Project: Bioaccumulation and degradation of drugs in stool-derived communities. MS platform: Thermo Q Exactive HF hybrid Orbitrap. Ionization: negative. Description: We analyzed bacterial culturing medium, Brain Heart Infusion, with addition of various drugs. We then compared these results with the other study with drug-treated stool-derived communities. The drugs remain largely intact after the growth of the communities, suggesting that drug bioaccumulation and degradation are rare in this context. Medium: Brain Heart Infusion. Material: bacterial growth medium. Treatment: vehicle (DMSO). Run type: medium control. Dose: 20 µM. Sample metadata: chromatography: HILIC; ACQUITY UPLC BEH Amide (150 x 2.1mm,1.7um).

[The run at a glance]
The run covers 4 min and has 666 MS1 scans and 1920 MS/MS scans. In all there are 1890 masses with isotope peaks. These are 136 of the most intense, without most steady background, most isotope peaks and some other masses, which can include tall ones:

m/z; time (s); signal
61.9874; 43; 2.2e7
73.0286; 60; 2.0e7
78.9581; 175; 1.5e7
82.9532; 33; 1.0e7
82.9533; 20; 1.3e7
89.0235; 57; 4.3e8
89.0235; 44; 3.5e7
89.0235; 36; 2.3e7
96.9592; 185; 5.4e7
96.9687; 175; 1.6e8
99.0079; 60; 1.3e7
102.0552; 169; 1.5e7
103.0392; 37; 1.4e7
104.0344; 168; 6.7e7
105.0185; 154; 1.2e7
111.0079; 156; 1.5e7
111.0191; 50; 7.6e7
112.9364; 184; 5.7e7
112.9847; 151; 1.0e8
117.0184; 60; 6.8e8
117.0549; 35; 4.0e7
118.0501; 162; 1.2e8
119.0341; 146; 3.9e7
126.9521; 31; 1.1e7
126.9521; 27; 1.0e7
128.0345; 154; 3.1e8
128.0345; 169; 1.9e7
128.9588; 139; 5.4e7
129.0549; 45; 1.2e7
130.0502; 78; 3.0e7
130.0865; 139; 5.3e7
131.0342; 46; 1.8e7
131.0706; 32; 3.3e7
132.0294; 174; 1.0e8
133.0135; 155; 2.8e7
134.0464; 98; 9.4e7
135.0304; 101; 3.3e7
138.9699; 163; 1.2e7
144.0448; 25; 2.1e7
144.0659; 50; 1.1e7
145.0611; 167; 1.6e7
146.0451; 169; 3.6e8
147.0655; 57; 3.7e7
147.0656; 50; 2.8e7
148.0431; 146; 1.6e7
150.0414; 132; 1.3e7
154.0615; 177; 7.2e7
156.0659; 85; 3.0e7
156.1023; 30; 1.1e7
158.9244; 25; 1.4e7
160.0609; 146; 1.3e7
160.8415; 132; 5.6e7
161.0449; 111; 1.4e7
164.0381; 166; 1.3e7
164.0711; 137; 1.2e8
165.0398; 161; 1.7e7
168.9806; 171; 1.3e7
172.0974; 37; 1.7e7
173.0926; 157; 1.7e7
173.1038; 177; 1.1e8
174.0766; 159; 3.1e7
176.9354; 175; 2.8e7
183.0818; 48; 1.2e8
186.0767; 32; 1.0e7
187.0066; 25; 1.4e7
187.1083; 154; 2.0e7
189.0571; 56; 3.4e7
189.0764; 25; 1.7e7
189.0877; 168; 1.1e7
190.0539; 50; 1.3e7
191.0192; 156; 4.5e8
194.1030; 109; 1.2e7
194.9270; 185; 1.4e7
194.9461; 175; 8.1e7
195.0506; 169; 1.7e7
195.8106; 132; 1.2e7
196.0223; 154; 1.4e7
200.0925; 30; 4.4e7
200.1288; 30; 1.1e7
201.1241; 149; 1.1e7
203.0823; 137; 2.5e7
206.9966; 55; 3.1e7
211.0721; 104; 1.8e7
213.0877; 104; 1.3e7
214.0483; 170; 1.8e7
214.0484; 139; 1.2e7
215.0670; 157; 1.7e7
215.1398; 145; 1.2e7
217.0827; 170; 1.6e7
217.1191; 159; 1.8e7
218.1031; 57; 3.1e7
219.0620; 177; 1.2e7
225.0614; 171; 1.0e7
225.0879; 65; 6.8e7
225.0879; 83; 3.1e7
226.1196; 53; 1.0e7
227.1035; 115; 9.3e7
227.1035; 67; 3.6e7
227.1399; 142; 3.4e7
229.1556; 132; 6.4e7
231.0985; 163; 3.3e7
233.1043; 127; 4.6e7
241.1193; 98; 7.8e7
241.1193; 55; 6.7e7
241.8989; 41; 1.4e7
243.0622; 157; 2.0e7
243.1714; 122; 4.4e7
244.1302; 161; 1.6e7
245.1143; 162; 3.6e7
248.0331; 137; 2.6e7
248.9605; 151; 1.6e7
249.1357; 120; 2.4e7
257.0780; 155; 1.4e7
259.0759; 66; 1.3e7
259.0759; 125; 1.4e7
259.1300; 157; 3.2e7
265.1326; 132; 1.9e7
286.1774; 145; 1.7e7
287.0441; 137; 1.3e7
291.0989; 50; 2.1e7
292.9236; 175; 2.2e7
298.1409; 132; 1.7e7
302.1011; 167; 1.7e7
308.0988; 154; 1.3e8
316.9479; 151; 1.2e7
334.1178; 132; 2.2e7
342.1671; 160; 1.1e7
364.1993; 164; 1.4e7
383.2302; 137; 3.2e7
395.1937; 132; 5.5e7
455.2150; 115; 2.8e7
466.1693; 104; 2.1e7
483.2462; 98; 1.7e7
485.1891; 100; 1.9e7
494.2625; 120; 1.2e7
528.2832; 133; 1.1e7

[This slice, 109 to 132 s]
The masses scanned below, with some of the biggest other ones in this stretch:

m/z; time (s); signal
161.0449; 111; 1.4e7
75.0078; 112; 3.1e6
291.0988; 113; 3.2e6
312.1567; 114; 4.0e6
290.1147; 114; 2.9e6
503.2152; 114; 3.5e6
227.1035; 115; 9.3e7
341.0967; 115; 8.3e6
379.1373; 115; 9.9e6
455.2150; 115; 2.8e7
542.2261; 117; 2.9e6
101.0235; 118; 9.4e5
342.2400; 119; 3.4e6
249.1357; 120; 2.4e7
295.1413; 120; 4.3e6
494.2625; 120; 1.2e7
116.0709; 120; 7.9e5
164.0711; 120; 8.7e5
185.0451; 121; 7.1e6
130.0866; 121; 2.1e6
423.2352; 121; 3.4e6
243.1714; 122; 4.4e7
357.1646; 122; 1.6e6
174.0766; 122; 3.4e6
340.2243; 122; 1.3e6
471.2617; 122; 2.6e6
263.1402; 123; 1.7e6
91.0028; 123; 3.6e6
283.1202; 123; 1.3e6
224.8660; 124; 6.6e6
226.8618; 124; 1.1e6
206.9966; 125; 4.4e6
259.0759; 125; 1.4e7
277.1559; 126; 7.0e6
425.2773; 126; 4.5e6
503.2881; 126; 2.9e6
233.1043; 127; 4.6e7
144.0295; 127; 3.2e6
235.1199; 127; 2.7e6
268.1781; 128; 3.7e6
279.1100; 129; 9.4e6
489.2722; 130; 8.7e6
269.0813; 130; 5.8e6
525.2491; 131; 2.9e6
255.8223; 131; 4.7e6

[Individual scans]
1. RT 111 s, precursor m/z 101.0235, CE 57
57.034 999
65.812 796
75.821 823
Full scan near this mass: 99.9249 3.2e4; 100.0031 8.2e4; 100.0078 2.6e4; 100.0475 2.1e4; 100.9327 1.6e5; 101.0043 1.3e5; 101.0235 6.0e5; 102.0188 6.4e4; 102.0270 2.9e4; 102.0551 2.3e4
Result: Composition C4H5O3-; not identified further. This scan alone may not settle the call.

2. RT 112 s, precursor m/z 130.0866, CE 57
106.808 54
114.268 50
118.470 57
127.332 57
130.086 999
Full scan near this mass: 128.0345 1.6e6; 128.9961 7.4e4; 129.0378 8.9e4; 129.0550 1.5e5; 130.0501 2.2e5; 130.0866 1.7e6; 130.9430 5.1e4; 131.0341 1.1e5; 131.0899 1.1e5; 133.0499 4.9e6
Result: Best ion formula, uncertain: C6H12NO2-. This scan alone may not settle the call.

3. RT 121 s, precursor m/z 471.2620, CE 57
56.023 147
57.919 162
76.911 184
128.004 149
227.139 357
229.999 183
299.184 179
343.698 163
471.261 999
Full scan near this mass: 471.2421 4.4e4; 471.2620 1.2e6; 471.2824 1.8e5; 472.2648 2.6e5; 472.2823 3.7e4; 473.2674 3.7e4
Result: Best ion formula, uncertain: C25H35N4O5-. Another ion of the same compound would help confirm this.

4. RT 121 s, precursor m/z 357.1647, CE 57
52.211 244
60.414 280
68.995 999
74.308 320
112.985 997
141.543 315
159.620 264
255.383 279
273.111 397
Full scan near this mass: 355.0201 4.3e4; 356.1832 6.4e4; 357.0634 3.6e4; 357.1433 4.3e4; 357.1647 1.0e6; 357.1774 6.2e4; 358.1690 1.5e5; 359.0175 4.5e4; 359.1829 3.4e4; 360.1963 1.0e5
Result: Composition C14H24F3N2O5-; not identified further. Another ion of the same compound would help confirm this.

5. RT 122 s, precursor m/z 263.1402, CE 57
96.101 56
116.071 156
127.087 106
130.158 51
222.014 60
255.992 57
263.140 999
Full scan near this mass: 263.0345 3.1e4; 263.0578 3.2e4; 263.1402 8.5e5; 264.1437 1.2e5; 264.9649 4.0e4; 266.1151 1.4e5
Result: Likely Phenylalanylvaline, CC(C)C(NC(=O)C(N)Cc1ccccc1)C(=O)O or a close isomer (C14H20N2O3, [M-H]-). Confidence 0.72. Likely class: Carboxylic acids and derivatives. This scan alone may not settle the call.
Peak assignments:
  m/z 116.071 C5H10NO2-
  m/z 127.087 C6H11N2O-
  m/z 263.140 C14H19N2O3- precursor

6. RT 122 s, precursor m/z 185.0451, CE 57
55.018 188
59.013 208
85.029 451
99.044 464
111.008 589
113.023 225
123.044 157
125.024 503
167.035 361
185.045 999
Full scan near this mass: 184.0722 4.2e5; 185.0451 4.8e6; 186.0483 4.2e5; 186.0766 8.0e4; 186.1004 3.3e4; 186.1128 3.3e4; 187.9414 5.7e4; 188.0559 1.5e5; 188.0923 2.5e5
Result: Best ion formula, uncertain: C8H9O5-. This spectrum alone may not be enough to confirm it. Confidence 0.70.
Peak assignments:
  m/z 55.018 C3H3O-
  m/z 59.013 C2H3O2-
  m/z 85.029 C4H5O2-
  m/z 99.044 C5H7O2- loss of C3H2O3
  m/z 111.008 C5H3O3- loss of C3H6O2
  m/z 113.023 C5H5O3- loss of C3H4O2
  m/z 123.044 C7H7O2- loss of CH2O3
  m/z 125.024 C6H5O3- loss of C2H4O2
  m/z 167.035 C8H7O4- loss of H2O
  m/z 185.045 C8H9O5- precursor

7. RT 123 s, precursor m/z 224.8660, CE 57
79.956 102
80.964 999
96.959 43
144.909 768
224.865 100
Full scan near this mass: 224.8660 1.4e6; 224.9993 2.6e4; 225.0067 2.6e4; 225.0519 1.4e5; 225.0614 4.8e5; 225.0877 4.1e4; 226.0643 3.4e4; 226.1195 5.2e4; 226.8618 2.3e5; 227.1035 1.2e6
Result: Likely inorganic or metal-containing ion. Confidence 0.80.

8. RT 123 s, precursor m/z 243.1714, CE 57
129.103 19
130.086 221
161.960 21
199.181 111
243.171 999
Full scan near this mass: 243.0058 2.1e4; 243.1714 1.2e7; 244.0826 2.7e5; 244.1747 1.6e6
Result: C12H23N2O3-; most likely C12H24N2O3 as [M-H]-. No structure assigned. Confidence 0.99. Likely class: Carboxylic acids and derivatives.
Peak assignments:
  m/z 129.103 C6H13N2O-
  m/z 130.086 C6H12NO2-
  m/z 199.181 C11H23N2O- loss of CO2
  m/z 243.171 C12H23N2O3- precursor

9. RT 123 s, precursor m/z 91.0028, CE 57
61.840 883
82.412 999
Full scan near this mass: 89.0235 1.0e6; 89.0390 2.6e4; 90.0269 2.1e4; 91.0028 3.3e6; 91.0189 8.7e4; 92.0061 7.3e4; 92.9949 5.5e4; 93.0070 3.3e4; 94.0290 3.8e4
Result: Likely inorganic or metal-containing ion. This scan alone may not settle the call. Confidence 0.78.

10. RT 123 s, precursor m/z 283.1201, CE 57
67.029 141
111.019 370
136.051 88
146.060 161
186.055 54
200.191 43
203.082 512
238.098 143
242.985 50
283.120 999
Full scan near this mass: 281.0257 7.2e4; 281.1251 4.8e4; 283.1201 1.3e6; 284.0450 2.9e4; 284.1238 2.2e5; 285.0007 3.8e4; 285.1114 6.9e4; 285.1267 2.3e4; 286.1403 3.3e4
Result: Likely CYCLO(-HIS-PHE), O=C1NC(Cc2cnc[nH]2)C(=O)NC1Cc1ccccc1 or a close isomer (C15H16N4O2, [M-H]-). Confidence 0.73. Likely class: Carboxylic acids and derivatives.
Peak assignments:
  m/z 67.029 C3H3N2-
  m/z 111.019 C4H3N2O2-
  m/z 136.051 C6H6N3O-
  m/z 146.060 C9H8NO-
  m/z 186.055 C11H8NO2- loss of C4H7N3
  m/z 203.082 C11H11N2O2- loss of C4H4N2
  m/z 238.098 C14H12N3O- loss of CH3NO
  m/z 283.120 C15H15N4O2- precursor

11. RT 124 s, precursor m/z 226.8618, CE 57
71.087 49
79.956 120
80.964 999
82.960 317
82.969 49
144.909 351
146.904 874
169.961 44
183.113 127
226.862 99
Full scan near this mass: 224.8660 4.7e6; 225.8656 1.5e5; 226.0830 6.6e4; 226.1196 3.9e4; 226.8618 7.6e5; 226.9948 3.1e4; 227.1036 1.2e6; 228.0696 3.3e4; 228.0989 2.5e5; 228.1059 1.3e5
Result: Likely inorganic or metal-containing ion. Confidence 0.80. The spectrum may be mixed.

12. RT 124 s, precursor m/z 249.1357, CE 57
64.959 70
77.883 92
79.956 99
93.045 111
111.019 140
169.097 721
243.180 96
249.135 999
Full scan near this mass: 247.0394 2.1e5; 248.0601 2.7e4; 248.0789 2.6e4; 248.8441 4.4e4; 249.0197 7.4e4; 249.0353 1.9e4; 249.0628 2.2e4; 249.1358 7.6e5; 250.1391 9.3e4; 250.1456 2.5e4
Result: Tentatively Cyclo(histidyl-leucyl), CC(C)CC1NC(=O)C(Cc2cnc[nH]2)NC1=O or a related isomer (C12H18N4O2, [M-H]-). Confidence 0.50. Likely class: Carboxylic acids and derivatives.
Peak assignments:
  m/z 93.045 C5H5N2-
  m/z 111.019 C4H3N2O2-
  m/z 169.097 C8H13N2O2- loss of C4H4N2
  m/z 249.135 C12H17N4O2- precursor
Chance of each structure for C12H18N4O2 [M-H]-:
  0.41 Cyclo(histidyl-leucyl), CC(C)CC1NC(=O)C(Cc2cnc[nH]2)NC1=O
  0.03 CCC(C)C1NC(=O)C(Cc2cnc[nH]2)NC1=O (in silico)
  0.56 none of these

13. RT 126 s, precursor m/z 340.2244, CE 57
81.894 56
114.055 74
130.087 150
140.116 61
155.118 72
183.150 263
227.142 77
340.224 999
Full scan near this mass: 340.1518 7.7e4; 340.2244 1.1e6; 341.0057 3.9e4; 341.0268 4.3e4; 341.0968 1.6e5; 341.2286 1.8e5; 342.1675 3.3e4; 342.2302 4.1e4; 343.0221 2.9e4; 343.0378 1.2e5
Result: Likely diprotin A, CCC(C)C(N)C(=O)N1CCCC1C(=O)NC(C(=O)O)C(C)CC or a close isomer (C17H31N3O4, [M-H]-). Confidence 0.82.
Peak assignments:
  m/z 114.055 C5H8NO2-
  m/z 130.087 C6H12NO2-
  m/z 155.118 C8H15N2O-
  m/z 183.150 C10H19N2O-
  m/z 227.142 C16H19O-
  m/z 340.224 C17H30N3O4- precursor
Chance of each structure for C17H31N3O4 [M-H]-:
  0.18 diprotin A, CCC(C)C(N)C(=O)N1CCCC1C(=O)NC(C(=O)O)C(C)CC
  0.05 Leu-Pro-Ile, CCC(C)C(NC(=O)C1CCCN1C(=O)C(N)CC(C)C)C(=O)O
  0.77 none of these

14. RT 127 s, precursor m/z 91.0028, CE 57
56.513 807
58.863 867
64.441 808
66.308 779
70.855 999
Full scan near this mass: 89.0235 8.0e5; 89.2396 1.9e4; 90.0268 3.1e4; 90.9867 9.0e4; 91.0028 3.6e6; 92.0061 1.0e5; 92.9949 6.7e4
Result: Likely inorganic or metal-containing ion. This scan alone may not settle the call. Confidence 0.78.

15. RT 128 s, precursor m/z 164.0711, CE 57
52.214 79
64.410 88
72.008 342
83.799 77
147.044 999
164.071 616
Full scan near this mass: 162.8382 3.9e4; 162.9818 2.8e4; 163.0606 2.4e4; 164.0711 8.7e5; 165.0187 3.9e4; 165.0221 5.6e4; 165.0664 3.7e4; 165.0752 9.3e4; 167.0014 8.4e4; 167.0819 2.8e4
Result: Phenylalanine, NC(Cc1ccccc1)C(=O)O; C9H11NO2, [M-H]-. No standard was run. Confidence 0.97. Likely class: Carboxylic acids and derivatives.
Peak assignments:
  m/z 72.008 C2H2NO2- loss of C7H8
  m/z 147.044 C9H7O2- loss of NH3
  m/z 164.071 C9H10NO2- precursor
Chance of each structure for C9H11NO2 [M-H]-:
  0.97 Phenylalanine, NC(Cc1ccccc1)C(=O)O
  0.03 none of these

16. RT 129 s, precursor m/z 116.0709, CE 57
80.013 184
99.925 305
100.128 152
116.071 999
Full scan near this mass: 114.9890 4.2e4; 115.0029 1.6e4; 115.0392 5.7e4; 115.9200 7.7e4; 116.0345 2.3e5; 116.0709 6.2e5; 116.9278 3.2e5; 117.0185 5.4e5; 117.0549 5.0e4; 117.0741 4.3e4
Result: Best ion formula, uncertain: C5H10NO2-. Possibly formed in the source.

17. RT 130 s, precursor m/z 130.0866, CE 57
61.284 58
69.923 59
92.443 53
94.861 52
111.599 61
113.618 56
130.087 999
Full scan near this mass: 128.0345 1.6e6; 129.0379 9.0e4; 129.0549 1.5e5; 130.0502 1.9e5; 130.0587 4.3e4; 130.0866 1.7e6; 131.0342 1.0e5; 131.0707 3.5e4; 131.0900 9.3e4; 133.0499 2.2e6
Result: Composition C6H12NO2-; not identified further. Possibly formed in the source.

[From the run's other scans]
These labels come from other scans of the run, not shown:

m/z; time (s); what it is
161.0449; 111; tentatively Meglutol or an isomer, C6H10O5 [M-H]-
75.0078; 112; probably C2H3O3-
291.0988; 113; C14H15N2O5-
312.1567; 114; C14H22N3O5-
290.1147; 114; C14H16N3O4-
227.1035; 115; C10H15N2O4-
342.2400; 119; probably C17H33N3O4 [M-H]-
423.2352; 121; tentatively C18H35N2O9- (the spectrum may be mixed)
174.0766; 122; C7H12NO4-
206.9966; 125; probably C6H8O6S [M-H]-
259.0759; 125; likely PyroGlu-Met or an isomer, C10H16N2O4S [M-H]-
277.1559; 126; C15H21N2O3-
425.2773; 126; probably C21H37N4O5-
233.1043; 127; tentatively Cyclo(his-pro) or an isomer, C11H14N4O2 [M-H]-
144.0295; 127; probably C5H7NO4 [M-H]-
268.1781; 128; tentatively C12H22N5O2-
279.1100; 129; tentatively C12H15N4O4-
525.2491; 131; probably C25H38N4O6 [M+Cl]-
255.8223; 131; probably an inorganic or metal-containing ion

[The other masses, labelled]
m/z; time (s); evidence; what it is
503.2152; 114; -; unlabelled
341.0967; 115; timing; probably [M+CF3COO]- of the molecule that gives 227.1035 (C10H16N2O4)
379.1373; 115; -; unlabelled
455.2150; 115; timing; probably [2M-H]- of the molecule that gives 227.1035 (C10H16N2O4)
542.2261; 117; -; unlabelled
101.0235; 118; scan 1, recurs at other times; probably C4H5O3- (perhaps background, or a peak's tail)
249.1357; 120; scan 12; tentatively Cyclo(histidyl-leucyl) or an isomer, C12H18N4O2 [M-H]-
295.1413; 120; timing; probably [M+HCOO]- of the molecule that gives 249.1357 (tentatively Cyclo(histidyl-leucyl) or an isomer)
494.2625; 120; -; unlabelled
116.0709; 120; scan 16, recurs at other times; tentatively C5H10NO2- (perhaps background, or a peak's tail)
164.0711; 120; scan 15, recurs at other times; Phenylalanine, C9H11NO2 [M-H]- (perhaps background, or a peak's tail)
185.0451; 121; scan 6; tentatively C8H9O5-
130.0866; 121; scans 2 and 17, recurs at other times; tentatively C6H12NO2- (perhaps background, or a peak's tail)
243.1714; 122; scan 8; probably C12H24N2O3 [M-H]-
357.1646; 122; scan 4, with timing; probably [M+CF3COO]- of the molecule that gives 243.1714 (C12H24N2O3)
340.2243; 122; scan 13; likely diprotin A or an isomer, C17H31N3O4 [M-H]-
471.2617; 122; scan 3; tentatively C25H35N4O5-
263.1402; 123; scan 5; likely Phenylalanylvaline or an isomer, C14H20N2O3 [M-H]-
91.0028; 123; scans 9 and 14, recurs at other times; probably an inorganic or metal-containing ion (perhaps background, or a peak's tail)
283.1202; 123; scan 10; likely CYCLO(-HIS-PHE) or an isomer, C15H16N4O2 [M-H]-
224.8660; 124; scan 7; probably an inorganic or metal-containing ion
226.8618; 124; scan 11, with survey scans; probably an isotope peak of 224.8660
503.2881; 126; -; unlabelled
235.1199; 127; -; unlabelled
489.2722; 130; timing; probably [M-H]- of the molecule that gives 525.2491 (C25H38N4O6)
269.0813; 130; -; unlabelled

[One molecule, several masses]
- At 115 s, 3 masses probably come from one molecule, C10H16N2O4: 227.1035 [M-H]-, 341.0967 [M+CF3COO]- and 455.2150 [2M-H]-.
- At 120 s, 2 masses probably come from one molecule, tentatively Cyclo(histidyl-leucyl) or an isomer (C12H18N4O2): 249.1357 [M-H]- and 295.1413 [M+HCOO]-.
- At 122 s, 2 masses probably come from one molecule, C12H24N2O3: 243.1714 [M-H]- and 357.1646 [M+CF3COO]-.
- At 131 s, 2 masses probably come from one molecule, C25H38N4O6: 525.2491 [M+Cl]- and 489.2722 [M-H]-.